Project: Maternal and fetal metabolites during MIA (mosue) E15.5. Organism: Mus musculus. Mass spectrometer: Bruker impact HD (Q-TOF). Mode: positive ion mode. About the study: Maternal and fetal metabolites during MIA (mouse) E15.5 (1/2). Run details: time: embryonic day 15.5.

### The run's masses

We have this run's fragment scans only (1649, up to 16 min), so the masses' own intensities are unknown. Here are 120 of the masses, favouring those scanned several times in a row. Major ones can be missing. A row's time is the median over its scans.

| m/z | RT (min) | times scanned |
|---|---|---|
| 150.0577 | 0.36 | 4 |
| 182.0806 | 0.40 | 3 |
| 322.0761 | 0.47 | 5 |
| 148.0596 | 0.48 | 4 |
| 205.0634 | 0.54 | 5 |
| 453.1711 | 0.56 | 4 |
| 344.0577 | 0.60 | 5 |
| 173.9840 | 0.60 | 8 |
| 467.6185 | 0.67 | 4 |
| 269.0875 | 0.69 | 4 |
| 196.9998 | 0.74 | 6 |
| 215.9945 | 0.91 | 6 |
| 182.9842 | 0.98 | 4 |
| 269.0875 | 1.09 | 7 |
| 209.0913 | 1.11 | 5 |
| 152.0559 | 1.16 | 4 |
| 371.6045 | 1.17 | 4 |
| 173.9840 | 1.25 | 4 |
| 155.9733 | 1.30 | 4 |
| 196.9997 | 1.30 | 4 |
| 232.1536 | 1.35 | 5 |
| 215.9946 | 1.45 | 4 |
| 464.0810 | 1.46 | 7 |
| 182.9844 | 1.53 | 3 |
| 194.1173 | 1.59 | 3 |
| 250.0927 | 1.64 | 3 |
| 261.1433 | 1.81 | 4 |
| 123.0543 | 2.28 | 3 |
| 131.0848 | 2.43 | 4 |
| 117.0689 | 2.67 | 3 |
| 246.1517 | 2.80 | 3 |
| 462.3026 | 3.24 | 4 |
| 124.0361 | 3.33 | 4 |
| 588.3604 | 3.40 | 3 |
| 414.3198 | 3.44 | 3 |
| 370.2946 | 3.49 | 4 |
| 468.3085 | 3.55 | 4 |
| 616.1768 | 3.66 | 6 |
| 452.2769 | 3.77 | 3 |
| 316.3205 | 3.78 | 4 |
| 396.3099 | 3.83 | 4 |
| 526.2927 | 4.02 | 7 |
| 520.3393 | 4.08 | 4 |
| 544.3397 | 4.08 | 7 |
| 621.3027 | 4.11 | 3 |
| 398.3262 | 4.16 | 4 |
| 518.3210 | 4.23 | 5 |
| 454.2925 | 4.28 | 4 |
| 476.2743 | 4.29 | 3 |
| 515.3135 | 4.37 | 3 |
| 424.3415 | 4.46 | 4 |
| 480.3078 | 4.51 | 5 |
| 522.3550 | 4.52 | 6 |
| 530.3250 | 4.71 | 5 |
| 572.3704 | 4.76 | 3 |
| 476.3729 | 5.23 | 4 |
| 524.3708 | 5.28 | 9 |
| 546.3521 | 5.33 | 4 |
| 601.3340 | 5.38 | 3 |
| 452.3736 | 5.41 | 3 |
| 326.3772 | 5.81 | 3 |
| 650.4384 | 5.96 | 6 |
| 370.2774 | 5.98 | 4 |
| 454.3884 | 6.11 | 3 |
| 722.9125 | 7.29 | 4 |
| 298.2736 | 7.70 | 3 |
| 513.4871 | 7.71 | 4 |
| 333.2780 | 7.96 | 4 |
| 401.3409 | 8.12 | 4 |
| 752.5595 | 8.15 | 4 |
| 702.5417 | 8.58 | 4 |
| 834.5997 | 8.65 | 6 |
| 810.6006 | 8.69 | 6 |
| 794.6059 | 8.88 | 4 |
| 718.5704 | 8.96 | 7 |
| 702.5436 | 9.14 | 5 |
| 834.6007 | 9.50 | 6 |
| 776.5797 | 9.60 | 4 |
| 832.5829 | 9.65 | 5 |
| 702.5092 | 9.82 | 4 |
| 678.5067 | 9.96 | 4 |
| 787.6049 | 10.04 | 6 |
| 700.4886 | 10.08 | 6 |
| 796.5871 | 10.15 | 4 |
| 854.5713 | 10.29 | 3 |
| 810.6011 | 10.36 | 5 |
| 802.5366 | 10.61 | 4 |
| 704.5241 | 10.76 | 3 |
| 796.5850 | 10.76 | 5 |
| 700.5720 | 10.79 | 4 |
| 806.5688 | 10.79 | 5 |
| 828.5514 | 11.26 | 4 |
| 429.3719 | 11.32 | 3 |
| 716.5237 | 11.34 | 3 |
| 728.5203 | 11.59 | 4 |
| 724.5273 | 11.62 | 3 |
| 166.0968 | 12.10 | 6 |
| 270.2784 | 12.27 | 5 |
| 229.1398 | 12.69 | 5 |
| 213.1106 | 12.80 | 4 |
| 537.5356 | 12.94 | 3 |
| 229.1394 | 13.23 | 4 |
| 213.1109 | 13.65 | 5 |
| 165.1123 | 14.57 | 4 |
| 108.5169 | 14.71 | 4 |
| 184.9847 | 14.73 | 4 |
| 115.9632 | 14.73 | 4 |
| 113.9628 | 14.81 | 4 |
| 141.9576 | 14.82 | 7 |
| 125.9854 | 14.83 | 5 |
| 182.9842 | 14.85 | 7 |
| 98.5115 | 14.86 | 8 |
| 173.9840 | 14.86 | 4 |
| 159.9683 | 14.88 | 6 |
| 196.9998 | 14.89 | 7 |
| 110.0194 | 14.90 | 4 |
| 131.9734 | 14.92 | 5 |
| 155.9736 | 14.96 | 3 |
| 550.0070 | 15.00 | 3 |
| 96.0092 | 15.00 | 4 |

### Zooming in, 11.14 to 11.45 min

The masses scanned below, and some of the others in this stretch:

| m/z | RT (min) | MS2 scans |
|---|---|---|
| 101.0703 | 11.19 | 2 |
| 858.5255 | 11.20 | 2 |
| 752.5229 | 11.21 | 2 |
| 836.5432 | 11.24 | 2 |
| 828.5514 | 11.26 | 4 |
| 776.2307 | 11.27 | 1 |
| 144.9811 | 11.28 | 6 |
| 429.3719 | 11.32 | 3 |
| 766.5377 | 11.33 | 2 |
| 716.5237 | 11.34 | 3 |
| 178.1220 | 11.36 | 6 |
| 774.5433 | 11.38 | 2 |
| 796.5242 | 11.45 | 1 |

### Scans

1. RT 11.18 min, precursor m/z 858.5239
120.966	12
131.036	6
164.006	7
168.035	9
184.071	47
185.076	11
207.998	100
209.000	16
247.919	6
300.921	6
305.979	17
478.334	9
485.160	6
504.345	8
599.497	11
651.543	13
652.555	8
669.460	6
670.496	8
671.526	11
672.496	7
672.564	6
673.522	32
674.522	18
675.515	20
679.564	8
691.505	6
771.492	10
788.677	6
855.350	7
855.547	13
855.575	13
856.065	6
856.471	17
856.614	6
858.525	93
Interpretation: Tentative composition C46H78NNaO10P+.
Peak formulas, by exact mass: 858.525 precursor; 672.564 C44H75NNaO2+; 247.919 C3NNaO9P+; 207.998 C3H8NNaO6P+

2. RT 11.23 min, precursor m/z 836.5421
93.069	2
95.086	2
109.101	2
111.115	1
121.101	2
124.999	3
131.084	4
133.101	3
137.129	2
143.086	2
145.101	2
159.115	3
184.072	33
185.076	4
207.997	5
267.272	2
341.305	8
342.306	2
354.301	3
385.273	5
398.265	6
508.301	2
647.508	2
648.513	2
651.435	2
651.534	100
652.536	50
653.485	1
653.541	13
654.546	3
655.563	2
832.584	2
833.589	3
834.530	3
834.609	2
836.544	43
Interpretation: phosphatidylserine; PS 40:6; C46H78NO10P; [M+H]+.
Peak formulas, by exact mass: 836.544 precursor; 385.273 C25H37O3+; 341.305 C21H41O3+

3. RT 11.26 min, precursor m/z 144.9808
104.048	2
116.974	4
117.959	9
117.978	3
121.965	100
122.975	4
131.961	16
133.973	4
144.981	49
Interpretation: Likely inorganic or metal-containing ion.

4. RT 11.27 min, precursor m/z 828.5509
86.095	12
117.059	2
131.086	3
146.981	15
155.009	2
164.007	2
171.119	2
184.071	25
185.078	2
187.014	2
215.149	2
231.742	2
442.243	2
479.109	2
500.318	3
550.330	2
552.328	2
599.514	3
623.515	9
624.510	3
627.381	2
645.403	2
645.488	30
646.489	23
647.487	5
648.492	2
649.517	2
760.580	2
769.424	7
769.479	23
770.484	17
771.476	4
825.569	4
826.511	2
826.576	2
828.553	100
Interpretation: Composition C46H80NNaO8P+; not identified further. Likely class: Glycerophospholipids.
Peak formulas, by exact mass: 828.553 precursor; 771.476 C42H71NNaO8P+•; 770.484 C43H72NaO8P+•; 645.488 C43H65O4+; 185.078 C7H14NaO4+; 164.007 C2H8NNaO4P+; 146.981 C2H5NaO4P+; 131.086 C10H11+; 86.095 C5H12N+

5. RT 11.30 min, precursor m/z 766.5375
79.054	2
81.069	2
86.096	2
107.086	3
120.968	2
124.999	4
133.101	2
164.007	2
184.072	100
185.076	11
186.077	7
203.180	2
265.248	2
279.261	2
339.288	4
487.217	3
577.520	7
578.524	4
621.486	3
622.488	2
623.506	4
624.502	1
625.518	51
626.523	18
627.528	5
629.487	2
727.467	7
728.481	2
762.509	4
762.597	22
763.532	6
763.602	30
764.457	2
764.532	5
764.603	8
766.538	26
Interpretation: Tentative composition C43H77NO8P+. Likely class: Glycerophospholipids. This scan alone may not settle the call.
Peak formulas, by exact mass: 766.538 precursor; 625.518 C41H69O4+; 339.288 C21H39O3+; 184.072 C5H15NO4P+; 124.999 C2H6O4P+

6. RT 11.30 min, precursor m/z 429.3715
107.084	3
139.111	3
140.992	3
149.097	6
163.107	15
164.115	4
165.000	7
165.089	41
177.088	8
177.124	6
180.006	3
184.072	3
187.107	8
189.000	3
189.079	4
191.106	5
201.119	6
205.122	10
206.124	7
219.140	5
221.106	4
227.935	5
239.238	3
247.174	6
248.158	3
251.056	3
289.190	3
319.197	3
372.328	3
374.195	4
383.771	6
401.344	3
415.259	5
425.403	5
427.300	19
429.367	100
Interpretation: Small ions: 107.084 C8H11+.

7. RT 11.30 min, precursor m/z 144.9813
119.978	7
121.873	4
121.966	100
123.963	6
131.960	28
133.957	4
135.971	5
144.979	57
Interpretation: Likely inorganic or metal-containing ion.

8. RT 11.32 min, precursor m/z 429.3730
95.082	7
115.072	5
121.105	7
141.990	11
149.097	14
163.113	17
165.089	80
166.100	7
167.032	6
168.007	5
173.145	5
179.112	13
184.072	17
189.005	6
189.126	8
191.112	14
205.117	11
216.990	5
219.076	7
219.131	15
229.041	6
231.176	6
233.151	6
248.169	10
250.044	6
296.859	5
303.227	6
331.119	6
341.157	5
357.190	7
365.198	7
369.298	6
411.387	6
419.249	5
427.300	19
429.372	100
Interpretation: Composition C29H49O2+; not identified further.

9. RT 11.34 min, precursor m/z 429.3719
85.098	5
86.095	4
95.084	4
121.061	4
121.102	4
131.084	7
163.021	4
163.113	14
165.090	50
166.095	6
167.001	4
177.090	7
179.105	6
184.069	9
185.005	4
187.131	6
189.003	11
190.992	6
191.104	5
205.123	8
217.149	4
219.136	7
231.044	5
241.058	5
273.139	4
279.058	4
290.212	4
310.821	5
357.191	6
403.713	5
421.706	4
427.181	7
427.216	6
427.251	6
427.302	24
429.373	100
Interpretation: Tentative composition C29H49O2+.

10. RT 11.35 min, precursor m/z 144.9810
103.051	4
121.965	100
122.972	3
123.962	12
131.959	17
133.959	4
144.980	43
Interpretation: Likely inorganic or metal-containing ion.

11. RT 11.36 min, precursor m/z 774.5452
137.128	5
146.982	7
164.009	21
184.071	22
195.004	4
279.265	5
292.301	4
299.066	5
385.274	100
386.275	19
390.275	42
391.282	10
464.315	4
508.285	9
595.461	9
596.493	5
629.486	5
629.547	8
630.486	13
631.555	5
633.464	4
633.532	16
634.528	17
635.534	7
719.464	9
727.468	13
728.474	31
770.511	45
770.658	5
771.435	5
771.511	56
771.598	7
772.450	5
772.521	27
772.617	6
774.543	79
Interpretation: Tentative composition C45H77NO7P+.
Peak formulas, by exact mass: 774.543 precursor; 728.474 C43H69O7P+•; 634.528 C39H73NO3P+; 633.532 C40H74O3P+; 633.464 C38H66O5P+; 629.547 C41H73O4+; 464.315 C30H42NO3+; 391.282 C24H39O4+; 299.066 C13H16O6P+; 195.004 C5H8O6P+; 164.009 C4H7NO4P+

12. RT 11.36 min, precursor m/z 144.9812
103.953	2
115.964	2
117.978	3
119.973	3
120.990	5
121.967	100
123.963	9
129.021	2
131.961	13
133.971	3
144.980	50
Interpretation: Likely inorganic or metal-containing ion.

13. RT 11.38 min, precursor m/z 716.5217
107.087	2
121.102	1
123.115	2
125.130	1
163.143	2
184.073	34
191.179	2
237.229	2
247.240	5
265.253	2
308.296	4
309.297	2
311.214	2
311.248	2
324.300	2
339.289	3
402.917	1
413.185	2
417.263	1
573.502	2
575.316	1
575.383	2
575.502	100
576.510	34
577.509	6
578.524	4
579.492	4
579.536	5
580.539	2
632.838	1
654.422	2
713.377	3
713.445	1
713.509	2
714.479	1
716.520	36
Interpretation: Composition C39H75NO8P+; not identified further.
Peak formulas, by exact mass: 716.520 precursor; 579.492 C36H67O5+; 576.510 C33H71NO4P+; 575.502 C37H67O4+; 247.240 C18H31+; 184.073 C5H15NO4P+

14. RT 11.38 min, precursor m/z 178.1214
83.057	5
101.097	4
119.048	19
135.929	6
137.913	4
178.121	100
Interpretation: Tentative composition C11H16NO+.

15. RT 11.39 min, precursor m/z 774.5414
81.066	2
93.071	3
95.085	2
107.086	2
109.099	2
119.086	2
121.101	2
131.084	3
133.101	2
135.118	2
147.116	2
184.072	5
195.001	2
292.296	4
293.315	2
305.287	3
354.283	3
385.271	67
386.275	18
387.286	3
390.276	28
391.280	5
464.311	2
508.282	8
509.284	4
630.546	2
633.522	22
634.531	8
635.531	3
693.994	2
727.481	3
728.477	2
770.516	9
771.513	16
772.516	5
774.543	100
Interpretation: Composition C45H77NO7P+; not identified further. Likely class: Glycerophospholipids.
Peak formulas, by exact mass: 774.543 precursor; 634.531 C39H73NO3P+; 633.522 C43H69O3+; 508.282 C27H43NO6P+; 184.072 C5H15NO4P+

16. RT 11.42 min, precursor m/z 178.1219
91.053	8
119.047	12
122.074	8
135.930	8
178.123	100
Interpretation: Composition C11H16NO+; not identified further. This scan alone may not settle the call.

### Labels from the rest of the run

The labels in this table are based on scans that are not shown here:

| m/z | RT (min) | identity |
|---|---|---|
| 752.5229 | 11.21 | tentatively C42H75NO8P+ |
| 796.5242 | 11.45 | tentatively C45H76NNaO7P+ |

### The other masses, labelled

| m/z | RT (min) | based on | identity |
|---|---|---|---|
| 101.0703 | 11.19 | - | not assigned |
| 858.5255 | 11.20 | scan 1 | tentatively C46H78NNaO10P+ |
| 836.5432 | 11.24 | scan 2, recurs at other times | PS 40:6, C46H78NO10P [M+H]+ (perhaps background, or a peak's tail) |
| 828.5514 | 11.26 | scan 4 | C46H80NNaO8P+ |
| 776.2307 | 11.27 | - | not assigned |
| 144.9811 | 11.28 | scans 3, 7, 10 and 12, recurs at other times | probably an inorganic or metal-containing ion (perhaps background, or a peak's tail) |
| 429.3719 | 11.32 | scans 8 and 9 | probably C29H49O2+ |
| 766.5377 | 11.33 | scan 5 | tentatively C43H77NO8P+ |
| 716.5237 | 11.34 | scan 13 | C39H75NO8P+ |
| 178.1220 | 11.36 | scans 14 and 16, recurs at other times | tentatively C11H16NO+ (perhaps background, or a peak's tail) |
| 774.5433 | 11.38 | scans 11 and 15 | tentatively C45H77NO7P+ |